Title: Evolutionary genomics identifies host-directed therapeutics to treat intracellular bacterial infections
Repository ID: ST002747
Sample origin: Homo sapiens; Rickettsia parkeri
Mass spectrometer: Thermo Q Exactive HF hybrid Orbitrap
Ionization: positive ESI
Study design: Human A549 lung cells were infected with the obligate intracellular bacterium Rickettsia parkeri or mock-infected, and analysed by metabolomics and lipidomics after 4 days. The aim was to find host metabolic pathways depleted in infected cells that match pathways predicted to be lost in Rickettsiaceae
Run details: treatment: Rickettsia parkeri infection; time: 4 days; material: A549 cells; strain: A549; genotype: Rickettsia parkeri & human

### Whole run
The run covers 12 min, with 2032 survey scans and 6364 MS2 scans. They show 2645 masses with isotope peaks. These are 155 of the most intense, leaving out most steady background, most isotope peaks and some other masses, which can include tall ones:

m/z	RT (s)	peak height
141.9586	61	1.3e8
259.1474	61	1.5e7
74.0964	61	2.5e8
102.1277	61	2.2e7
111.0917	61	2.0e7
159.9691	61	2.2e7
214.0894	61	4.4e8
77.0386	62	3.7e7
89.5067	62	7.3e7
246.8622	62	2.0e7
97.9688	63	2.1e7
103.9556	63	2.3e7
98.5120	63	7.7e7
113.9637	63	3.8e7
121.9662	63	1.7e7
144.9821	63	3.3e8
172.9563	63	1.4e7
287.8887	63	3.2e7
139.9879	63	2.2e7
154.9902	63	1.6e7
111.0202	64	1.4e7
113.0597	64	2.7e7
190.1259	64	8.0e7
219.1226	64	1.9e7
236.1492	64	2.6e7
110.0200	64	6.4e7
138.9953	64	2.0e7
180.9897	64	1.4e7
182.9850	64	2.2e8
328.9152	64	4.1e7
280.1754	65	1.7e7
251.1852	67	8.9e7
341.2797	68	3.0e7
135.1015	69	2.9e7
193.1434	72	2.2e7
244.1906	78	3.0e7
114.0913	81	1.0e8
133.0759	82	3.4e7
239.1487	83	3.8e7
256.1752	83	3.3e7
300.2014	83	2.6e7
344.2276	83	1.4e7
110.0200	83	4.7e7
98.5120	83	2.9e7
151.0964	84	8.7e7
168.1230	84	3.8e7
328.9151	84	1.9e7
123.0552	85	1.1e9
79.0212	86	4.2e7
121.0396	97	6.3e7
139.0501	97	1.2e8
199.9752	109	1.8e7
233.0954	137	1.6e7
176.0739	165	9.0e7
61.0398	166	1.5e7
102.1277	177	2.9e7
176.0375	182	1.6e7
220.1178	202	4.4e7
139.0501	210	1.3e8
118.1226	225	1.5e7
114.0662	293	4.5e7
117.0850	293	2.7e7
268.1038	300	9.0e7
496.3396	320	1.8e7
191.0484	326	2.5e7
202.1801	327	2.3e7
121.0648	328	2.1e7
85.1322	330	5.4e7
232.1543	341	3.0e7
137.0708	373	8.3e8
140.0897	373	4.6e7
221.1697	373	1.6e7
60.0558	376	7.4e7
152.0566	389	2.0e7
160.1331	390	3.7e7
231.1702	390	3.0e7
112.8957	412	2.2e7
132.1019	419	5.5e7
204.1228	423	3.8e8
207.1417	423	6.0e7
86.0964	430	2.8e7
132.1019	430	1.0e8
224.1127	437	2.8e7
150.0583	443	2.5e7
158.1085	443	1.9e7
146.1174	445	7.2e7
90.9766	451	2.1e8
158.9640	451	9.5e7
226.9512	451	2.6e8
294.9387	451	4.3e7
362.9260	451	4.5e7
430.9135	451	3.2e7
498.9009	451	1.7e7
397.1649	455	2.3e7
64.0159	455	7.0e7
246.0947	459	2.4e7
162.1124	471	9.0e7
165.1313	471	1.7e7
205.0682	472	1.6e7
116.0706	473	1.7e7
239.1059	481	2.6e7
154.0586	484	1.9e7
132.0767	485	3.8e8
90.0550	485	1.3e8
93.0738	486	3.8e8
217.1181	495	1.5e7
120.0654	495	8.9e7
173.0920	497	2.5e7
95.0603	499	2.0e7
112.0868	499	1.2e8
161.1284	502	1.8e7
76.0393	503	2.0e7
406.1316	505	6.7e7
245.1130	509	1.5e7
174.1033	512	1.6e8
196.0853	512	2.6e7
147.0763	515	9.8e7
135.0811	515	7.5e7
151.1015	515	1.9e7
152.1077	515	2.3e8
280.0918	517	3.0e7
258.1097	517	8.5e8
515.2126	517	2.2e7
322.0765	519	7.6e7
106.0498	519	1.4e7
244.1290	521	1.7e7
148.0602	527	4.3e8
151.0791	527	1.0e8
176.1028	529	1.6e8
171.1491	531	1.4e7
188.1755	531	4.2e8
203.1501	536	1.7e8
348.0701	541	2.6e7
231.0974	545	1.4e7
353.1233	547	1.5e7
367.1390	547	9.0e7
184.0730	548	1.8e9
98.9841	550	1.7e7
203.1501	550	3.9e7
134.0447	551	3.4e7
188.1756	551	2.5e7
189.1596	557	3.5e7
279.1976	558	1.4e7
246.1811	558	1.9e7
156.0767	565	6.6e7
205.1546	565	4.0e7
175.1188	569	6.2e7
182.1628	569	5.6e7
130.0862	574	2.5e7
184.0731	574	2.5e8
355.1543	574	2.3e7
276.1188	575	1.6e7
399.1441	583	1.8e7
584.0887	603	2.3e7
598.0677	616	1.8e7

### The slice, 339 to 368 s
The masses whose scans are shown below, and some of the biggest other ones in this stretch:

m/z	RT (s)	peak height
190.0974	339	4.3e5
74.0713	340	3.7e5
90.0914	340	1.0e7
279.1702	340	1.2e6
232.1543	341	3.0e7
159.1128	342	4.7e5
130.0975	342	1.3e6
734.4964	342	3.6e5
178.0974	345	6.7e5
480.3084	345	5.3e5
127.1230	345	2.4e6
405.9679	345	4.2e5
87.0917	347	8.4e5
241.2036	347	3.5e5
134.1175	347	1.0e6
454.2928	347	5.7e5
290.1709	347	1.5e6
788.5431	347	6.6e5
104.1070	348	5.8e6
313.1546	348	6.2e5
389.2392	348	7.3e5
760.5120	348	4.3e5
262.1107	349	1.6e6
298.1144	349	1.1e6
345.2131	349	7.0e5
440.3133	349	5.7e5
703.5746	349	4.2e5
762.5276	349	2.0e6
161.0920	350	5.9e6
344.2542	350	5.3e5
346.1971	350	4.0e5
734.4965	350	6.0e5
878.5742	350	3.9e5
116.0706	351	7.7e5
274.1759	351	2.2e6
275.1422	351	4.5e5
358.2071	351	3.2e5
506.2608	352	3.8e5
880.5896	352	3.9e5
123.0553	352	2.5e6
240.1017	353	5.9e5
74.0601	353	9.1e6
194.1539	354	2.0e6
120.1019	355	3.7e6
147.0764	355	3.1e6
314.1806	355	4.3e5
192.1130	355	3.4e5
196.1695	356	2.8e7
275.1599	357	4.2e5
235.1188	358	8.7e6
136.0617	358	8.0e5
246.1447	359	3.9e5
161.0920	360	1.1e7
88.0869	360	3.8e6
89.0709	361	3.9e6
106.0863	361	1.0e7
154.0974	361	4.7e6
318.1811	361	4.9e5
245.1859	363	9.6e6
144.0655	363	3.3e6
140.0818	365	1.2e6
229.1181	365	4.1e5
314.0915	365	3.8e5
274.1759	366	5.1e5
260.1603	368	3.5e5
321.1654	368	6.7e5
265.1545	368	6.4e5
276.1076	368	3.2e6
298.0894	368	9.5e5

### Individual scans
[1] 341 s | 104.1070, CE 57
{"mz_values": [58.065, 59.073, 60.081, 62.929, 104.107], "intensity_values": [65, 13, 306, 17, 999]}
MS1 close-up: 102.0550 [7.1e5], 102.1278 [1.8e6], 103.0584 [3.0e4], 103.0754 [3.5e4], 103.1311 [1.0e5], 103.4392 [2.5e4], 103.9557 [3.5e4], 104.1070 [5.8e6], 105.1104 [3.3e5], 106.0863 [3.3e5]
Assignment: Ion formula C5H14NO+; adduct and structure open. Class: Organonitrogen compounds. Possibly formed in the source.

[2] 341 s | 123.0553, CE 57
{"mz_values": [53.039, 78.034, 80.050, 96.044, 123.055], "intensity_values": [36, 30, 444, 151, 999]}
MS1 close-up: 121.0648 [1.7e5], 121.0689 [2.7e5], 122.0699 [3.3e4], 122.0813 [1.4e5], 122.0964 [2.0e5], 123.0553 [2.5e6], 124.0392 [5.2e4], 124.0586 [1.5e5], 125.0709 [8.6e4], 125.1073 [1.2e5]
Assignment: Level 2: Nicotinamide | C6H6N2O | [M+H]+ | NC(=O)c1cccnc1. (Organoheterocyclic compounds > Pyridines and derivatives)

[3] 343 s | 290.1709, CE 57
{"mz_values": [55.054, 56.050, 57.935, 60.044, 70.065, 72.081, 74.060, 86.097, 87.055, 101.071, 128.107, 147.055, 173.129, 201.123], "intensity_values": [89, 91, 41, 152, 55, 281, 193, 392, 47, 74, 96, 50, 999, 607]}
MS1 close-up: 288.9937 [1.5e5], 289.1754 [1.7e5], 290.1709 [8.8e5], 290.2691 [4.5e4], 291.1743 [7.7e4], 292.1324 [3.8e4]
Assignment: Assigned product ions: 201.123 C9H17N2O3+, 173.129 C8H17N2O2+, 86.097 C5H12N+, 74.060 C3H8NO+, 72.081 C4H10N+, 60.044 C2H6NO+. Ion C12H24N3O5+, likely [M+H]+ of C12H23N3O5; structure open.
Possible structures for C12H23N3O5 [M+H]+ (probability):
  Ser-Ile-Ala, CCC(C)C(NC(=O)C(N)CO)C(=O)NC(C)C(=O)O 0.07
  Leu-Ser-Ala, CC(C)CC(N)C(=O)NC(CO)C(=O)NC(C)C(=O)O 0.05
  Ser-Leu-Ala, CC(C)CC(NC(=O)C(N)CO)C(=O)NC(C)C(=O)O 0.05
  not listed 0.83

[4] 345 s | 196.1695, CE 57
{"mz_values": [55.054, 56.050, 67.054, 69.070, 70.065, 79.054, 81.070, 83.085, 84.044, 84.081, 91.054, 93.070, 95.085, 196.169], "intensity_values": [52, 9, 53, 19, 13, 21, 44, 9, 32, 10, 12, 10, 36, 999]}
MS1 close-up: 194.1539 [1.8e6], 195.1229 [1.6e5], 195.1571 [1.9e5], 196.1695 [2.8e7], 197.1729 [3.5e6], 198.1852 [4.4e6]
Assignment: Ion C12H22NO+, likely [M+H]+ of C12H21NO; structure open.
Possible structures for C12H21NO [M+H]+ (probability):
  5-[(E)-oct-1-enyl]pyrrolidin-2-one, CCCCCCC=CC1CCC(=O)N1 0.16
  not listed 0.84

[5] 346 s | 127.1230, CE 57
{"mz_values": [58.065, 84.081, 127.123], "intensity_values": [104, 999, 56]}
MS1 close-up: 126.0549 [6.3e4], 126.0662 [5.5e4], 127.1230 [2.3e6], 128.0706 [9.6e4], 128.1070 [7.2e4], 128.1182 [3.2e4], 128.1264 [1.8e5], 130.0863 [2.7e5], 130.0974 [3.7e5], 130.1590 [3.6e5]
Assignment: Ion formula C7H15N2+; adduct and structure open.

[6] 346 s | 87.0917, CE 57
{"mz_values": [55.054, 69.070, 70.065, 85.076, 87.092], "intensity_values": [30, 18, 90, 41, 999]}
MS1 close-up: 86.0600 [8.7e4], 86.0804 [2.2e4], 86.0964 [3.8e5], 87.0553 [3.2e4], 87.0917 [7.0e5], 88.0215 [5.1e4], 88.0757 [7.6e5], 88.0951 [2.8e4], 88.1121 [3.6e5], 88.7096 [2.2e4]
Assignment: Losses from the precursor: NH3 to 70.065. Ion C4H11N2+, likely [M+H]+ of C4H10N2; structure open. Class: Organonitrogen compounds.

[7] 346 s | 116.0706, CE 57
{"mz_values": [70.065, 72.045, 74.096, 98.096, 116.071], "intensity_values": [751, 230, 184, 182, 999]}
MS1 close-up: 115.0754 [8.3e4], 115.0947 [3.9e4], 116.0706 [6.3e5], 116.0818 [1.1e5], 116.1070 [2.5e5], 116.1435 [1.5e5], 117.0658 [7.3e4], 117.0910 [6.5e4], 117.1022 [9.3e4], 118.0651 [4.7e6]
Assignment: Ion C5H10NO2+, likely [M+H]+ of C5H9NO2; structure open. Class: Carboxylic acids and derivatives.
Possible structures for C5H9NO2 [M+H]+ (probability):
  Proline, O=C(O)C1CCCN1 0.38
  not listed 0.62

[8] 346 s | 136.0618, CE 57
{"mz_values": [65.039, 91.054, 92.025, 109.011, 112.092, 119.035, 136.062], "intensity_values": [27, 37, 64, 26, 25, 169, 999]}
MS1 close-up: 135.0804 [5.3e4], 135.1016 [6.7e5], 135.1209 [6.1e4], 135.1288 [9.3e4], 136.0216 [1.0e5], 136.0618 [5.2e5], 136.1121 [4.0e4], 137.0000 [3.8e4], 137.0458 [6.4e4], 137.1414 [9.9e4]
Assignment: Ion formula C5H6N5+; adduct and structure open.

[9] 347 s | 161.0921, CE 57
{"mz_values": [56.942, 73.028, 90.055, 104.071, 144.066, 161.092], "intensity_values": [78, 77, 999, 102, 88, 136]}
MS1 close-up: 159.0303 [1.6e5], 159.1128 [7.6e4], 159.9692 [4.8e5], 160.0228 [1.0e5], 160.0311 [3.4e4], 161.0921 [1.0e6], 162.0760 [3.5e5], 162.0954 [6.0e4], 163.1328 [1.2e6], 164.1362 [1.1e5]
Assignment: Assigned product ions: 144.066 C6H10NO3+, 104.071 C4H10NO2+, 90.055 C3H8NO2+, 73.028 C3H5O2+. Ion formula C6H13N2O3+; adduct and structure open. Class: Carboxylic acids and derivatives.

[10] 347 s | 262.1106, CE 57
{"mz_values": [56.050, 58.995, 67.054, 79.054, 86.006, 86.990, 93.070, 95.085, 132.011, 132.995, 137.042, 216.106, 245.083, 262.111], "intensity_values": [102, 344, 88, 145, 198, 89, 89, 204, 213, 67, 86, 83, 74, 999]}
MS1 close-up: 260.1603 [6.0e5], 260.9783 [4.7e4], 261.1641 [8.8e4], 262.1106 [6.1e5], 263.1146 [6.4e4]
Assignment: Ion C11H20NO4S+, likely [M+H]+ of C11H19NO4S; structure open. Class: Carboxylic acids and derivatives.

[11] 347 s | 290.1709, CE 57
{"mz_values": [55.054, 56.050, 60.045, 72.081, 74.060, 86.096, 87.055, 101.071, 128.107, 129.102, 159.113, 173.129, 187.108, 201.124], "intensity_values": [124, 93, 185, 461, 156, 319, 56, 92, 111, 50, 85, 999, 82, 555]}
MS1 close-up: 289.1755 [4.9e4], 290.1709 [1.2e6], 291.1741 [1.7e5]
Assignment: Fragment formulas: 201.124 C9H17N2O3+, 173.129 C8H17N2O2+, 86.096 C5H12N+, 72.081 C4H10N+. Ion C12H24N3O5+, likely [M+H]+ of C12H23N3O5; structure open.
Possible structures for C12H23N3O5 [M+H]+ (probability):
  Ser-Ile-Ala, CCC(C)C(NC(=O)C(N)CO)C(=O)NC(C)C(=O)O 0.07
  Leu-Ser-Ala, CC(C)CC(N)C(=O)NC(CO)C(=O)NC(C)C(=O)O 0.05
  Ser-Leu-Ala, CC(C)CC(NC(=O)C(N)CO)C(=O)NC(C)C(=O)O 0.05
  not listed 0.83

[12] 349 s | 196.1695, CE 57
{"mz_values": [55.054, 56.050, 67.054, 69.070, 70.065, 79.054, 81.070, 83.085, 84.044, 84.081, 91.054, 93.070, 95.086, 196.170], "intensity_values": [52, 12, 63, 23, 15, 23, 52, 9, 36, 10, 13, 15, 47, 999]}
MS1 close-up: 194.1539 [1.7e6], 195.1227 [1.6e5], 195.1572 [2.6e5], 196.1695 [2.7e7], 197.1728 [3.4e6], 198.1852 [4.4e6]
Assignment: Peaks explained: 81.070 C6H9+, 67.054 C5H7+, 55.054 C4H7+. Ion C12H22NO+, likely [M+H]+ of C12H21NO; structure open.
Possible structures for C12H21NO [M+H]+ (probability):
  5-[(E)-oct-1-enyl]pyrrolidin-2-one, CCCCCCC=CC1CCC(=O)N1 0.17
  not listed 0.83

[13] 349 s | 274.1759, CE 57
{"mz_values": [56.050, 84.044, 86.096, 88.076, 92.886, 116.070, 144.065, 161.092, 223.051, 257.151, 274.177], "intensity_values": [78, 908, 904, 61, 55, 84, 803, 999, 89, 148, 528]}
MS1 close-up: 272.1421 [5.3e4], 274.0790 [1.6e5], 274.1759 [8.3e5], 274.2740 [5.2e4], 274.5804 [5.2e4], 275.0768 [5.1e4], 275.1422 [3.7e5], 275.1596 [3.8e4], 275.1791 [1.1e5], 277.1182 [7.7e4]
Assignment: Ion C12H24N3O4+, likely [M+H]+ of C12H23N3O4; structure open. Class: Carboxylic acids and derivatives.
Possible structures for C12H23N3O4 [M+H]+ (probability):
  COC(=O)C(CCC(N)=O)NC(=O)C(N)CC(C)C (in silico) 0.13
  CCC(C)C(N)C(=O)NC(CCC(N)=O)C(=O)OC (in silico) 0.05
  not listed 0.82

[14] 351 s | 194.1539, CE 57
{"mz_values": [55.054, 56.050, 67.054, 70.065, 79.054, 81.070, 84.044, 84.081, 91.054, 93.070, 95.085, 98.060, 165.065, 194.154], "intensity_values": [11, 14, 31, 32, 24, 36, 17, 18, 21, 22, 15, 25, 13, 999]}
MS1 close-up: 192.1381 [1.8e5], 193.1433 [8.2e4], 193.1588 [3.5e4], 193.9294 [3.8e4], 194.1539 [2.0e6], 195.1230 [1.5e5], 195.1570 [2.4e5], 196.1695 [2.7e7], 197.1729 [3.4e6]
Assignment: Assigned ions: 98.060 C5H8NO+, 93.070 C7H9+, 81.070 C6H9+, 79.054 C6H7+, 70.065 C4H8N+, 67.054 C5H7+. Ion C12H20NO+, likely [M+H]+ of C12H19NO; structure open.
Possible structures for C12H19NO [M+H]+ (probability):
  1-azatricyclo[7.3.1.05,13]tridecan-2-one, O=C1CCC2CCCC3CCCN1C32 0.15
  4-methyl-9-azatricyclo[7.3.0.03,5]dodecan-8-one, CC1C2CCC(=O)N3CCCC3CC12 0.06
  C=CCC1CCCC(=O)N2CCCC12 0.05
  not listed 0.74

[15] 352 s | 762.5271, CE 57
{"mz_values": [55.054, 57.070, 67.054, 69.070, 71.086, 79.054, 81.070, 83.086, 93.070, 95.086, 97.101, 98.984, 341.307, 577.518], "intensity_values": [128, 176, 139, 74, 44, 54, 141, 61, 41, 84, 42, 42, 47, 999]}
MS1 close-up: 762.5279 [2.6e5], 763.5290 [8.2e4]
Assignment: Fragments are those of a phosphatidylserine. Mass fits PS 34:1, C40H76NO10P, as [M+H]+.

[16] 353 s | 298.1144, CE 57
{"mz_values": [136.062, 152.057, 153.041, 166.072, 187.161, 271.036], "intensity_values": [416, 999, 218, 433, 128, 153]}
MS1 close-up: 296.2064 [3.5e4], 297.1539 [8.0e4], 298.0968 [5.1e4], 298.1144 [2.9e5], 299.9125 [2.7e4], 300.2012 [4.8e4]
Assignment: Assigned ions: 166.072 C6H8N5O+, 153.041 C5H5N4O2+, 152.057 C5H6N5O+, 136.062 C5H6N5+. Ion formula probably C11H16N5O5+.

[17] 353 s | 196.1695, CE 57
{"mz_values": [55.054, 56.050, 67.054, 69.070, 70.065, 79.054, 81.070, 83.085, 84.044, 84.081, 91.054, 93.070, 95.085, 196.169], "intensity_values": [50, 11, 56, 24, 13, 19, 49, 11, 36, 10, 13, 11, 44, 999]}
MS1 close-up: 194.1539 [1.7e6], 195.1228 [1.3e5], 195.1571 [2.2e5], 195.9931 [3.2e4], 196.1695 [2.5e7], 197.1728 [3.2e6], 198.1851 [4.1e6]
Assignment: Fragment formulas: 95.085 C7H11+, 81.070 C6H9+, 67.054 C5H7+, 55.054 C4H7+. Ion C12H22NO+, likely [M+H]+ of C12H21NO; structure open.
Possible structures for C12H21NO [M+H]+ (probability):
  5-[(E)-oct-1-enyl]pyrrolidin-2-one, CCCCCCC=CC1CCC(=O)N1 0.16
  not listed 0.84

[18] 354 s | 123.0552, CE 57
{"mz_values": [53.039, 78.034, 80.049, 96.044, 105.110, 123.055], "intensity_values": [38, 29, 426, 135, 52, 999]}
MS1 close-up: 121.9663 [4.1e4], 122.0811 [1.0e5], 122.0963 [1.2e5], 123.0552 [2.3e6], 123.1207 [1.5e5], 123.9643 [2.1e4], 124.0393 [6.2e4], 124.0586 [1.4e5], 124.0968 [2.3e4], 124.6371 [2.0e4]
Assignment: Peaks explained: 96.044 C5H6NO+, 80.049 C5H6N+, 78.034 C5H4N+, 53.039 C4H5+. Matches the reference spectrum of Nicotinamide. Formula C6H6N2O, ion [M+H]+, structure NC(=O)c1cccnc1. Class: Pyridines and derivatives.

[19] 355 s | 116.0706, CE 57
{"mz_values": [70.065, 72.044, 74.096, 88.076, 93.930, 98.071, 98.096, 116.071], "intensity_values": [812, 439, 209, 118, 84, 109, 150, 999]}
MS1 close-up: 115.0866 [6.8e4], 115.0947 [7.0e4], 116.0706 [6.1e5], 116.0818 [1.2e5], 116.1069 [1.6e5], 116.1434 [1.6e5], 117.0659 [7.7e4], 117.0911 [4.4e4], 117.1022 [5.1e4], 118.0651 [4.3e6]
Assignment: Ion formula C5H10NO2+; adduct and structure open. Class: Carboxylic acids and derivatives. Possibly formed in the source.

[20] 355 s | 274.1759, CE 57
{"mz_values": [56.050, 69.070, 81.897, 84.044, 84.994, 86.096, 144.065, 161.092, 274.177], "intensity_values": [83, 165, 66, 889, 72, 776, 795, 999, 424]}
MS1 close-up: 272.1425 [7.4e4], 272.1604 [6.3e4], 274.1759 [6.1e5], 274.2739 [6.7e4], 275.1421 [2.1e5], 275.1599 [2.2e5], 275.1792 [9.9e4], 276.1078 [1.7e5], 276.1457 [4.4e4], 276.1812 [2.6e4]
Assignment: Ion C12H24N3O4+, likely [M+H]+ of C12H23N3O4; structure open. Class: Carboxylic acids and derivatives.
Possible structures for C12H23N3O4 [M+H]+ (probability):
  COC(=O)C(CCC(N)=O)NC(=O)C(N)CC(C)C (in silico) 0.13
  CCC(C)C(N)C(=O)NC(CCC(N)=O)C(=O)OC (in silico) 0.05
  not listed 0.82

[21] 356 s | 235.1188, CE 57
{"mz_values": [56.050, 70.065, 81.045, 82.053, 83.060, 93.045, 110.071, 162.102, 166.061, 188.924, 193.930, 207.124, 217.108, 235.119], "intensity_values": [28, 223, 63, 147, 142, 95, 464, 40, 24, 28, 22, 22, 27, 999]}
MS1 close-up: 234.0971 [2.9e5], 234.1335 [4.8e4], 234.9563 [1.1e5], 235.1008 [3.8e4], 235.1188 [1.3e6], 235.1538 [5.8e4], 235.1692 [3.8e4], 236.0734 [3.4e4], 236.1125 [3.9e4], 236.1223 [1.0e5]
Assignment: Marker ions: 110.071 histidine immonium, 70.065 pyrrolinium (proline/pyrrolidine immonium). C11H14N4O2, seen as [M+H]+. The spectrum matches Cyclo(his-pro), O=C1NC(Cc2cnc[nH]2)C(=O)N2CCCC12 (MSI level 2). Belongs to Carboxylic acids and derivatives.

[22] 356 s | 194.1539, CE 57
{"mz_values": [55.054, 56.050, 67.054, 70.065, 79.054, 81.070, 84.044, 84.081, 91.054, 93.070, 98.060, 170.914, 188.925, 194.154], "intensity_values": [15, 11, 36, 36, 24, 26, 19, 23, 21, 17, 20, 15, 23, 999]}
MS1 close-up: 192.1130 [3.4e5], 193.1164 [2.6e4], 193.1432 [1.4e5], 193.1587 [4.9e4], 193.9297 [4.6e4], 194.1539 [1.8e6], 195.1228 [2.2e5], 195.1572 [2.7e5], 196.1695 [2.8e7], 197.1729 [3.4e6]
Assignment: Ion C12H20NO+, likely [M+H]+ of C12H19NO; structure open.
Possible structures for C12H19NO [M+H]+ (probability):
  1-azatricyclo[7.3.1.05,13]tridecan-2-one, O=C1CCC2CCCC3CCCN1C32 0.15
  4-methyl-9-azatricyclo[7.3.0.03,5]dodecan-8-one, CC1C2CCC(=O)N3CCCC3CC12 0.06
  C=CCC1CCCC(=O)N2CCCC12 0.05
  not listed 0.74

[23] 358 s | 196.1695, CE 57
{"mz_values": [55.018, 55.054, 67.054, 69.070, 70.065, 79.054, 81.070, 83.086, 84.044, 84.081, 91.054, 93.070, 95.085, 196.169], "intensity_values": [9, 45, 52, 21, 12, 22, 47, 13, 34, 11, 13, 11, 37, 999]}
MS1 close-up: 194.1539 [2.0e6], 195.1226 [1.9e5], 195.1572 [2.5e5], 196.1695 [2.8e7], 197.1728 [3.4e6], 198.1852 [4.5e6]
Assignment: Fragment formulas: 81.070 C6H9+, 67.054 C5H7+. Ion C12H22NO+, likely [M+H]+ of C12H21NO; structure open.
Possible structures for C12H21NO [M+H]+ (probability):
  5-[(E)-oct-1-enyl]pyrrolidin-2-one, CCCCCCC=CC1CCC(=O)N1 0.16
  not listed 0.84

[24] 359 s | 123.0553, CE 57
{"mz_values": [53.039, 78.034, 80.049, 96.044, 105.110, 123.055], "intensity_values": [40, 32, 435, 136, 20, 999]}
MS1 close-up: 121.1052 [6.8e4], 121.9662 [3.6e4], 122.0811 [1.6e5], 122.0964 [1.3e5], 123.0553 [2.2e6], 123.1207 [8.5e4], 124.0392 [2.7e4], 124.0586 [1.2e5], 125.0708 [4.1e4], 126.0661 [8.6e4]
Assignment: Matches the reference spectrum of Nicotinamide. Formula C6H6N2O, ion [M+H]+, structure NC(=O)c1cccnc1. (Organoheterocyclic compounds / Pyridines and derivatives)

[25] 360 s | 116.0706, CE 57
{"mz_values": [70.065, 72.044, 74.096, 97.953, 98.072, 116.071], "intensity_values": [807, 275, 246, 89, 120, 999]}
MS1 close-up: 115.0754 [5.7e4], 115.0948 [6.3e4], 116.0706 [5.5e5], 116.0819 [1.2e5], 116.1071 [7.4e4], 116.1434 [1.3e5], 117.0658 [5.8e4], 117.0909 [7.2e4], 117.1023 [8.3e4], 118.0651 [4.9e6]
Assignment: Fragment formulas: 72.044 C3H6NO+, 70.065 C4H8N+. Ion formula C5H10NO2+; adduct and structure open. Class: Carboxylic acids and derivatives. Possibly formed in the source.

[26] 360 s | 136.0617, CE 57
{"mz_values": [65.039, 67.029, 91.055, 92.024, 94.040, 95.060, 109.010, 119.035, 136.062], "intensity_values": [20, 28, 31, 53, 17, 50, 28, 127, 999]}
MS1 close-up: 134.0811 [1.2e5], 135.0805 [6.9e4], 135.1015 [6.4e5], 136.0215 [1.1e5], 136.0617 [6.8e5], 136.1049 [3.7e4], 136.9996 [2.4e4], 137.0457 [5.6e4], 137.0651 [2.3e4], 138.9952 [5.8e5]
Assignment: Ion formula C5H6N5+; adduct and structure open. Class: Imidazopyrimidines.

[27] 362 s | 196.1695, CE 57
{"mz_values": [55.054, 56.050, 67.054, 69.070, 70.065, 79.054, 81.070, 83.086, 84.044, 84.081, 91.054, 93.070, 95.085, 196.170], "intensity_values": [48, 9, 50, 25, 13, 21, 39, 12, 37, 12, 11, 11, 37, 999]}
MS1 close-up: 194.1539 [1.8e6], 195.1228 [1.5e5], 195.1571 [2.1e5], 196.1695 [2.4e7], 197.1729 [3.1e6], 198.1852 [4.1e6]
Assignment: Fragments: 81.070 C6H9+, 67.054 C5H7+, 55.054 C4H7+. Ion formula C12H22NO+; adduct and structure open.

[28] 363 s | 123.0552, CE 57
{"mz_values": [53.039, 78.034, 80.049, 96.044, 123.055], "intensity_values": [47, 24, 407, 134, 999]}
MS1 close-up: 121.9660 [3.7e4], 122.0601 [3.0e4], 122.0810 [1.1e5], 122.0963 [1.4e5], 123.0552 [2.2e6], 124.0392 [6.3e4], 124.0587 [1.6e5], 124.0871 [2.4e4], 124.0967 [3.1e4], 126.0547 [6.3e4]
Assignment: Level 2: Nicotinamide | C6H6N2O | [M+H]+ | NC(=O)c1cccnc1. Belongs to Pyridines and derivatives.

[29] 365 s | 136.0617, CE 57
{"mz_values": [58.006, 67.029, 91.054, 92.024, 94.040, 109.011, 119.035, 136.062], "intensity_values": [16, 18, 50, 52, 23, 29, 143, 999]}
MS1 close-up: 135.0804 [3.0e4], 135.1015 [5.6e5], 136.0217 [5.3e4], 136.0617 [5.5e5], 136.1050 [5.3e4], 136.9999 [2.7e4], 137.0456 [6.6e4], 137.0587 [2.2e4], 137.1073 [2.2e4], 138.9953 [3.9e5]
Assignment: Fragments: 119.035 C5H3N4+, 94.040 C4H4N3+, 92.024 C4H2N3+, 67.029 C3H3N2+. Ion formula C5H6N5+; adduct and structure open. Class: Imidazopyrimidines.

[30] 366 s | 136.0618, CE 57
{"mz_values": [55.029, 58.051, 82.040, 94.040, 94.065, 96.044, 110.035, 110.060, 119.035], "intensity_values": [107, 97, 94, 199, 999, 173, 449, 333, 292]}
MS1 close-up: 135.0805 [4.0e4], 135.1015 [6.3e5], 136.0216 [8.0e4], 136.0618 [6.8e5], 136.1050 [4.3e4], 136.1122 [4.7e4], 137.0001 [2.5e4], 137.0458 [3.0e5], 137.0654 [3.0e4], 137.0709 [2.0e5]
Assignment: Losses from the precursor: NH3 to 119.035. Fragments: 119.035 C5H3N4+, 94.040 C4H4N3+. Ion formula C5H6N5+; adduct and structure open. Much of the strong signal is not assigned to this ion.

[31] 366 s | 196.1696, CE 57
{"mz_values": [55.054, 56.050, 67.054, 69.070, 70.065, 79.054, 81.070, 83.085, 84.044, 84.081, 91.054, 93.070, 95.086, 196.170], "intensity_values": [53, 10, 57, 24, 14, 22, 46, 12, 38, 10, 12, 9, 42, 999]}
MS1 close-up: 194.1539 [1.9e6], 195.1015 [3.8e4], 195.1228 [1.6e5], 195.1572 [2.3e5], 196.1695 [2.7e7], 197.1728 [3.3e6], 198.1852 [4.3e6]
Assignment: Ion C12H22NO+, likely [M+H]+ of C12H21NO; structure open.
Possible structures for C12H21NO [M+H]+ (probability):
  5-[(E)-oct-1-enyl]pyrrolidin-2-one, CCCCCCC=CC1CCC(=O)N1 0.16
  not listed 0.84

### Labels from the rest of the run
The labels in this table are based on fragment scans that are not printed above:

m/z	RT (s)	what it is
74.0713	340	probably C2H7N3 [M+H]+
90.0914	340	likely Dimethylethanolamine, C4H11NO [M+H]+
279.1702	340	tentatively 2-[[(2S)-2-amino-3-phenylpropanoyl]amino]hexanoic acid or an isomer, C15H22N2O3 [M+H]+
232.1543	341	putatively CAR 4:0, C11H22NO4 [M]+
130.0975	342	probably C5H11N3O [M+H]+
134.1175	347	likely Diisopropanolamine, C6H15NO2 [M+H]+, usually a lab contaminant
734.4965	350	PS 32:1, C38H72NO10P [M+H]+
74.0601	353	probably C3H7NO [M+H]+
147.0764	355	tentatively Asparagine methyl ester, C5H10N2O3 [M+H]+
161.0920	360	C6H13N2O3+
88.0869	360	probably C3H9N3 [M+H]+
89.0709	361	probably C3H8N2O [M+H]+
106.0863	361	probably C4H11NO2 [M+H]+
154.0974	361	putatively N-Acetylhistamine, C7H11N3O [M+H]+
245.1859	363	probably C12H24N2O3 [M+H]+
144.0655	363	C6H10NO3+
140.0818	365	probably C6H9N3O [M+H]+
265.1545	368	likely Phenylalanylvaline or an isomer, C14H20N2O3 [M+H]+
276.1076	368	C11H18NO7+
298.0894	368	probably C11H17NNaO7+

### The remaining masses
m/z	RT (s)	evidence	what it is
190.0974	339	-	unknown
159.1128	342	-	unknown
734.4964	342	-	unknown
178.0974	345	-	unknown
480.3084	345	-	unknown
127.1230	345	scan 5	C7H15N2+
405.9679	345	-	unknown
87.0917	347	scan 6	probably C4H10N2 [M+H]+
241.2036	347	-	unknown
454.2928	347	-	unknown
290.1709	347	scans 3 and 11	probably C12H23N3O5 [M+H]+
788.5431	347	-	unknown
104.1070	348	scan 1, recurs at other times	C5H14NO+ (perhaps background, or a peak's tail)
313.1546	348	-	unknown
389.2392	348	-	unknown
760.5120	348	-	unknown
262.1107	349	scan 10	probably C11H19NO4S [M+H]+
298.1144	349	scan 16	tentatively C11H16N5O5+
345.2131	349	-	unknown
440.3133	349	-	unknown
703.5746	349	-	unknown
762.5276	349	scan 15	PS 34:1, C40H76NO10P [M+H]+
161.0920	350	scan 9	C6H13N2O3+
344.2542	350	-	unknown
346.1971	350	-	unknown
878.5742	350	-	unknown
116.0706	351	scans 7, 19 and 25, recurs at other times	probably C5H9NO2 [M+H]+ (perhaps background, or a peak's tail)
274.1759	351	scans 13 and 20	probably C12H23N3O4 [M+H]+
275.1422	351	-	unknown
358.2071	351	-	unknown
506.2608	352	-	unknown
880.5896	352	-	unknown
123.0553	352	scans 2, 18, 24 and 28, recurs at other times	putatively Nicotinamide, C6H6N2O [M+H]+ (perhaps background, or a peak's tail)
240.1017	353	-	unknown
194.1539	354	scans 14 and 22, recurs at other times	probably C12H19NO [M+H]+ (perhaps background, or a peak's tail)
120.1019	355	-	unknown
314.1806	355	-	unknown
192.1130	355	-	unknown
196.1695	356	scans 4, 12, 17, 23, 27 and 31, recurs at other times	probably C12H21NO [M+H]+ (perhaps background, or a peak's tail)
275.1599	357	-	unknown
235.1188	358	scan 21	putatively Cyclo(his-pro), C11H14N4O2 [M+H]+
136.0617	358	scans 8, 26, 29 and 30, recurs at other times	C5H6N5+ (perhaps background, or a peak's tail)
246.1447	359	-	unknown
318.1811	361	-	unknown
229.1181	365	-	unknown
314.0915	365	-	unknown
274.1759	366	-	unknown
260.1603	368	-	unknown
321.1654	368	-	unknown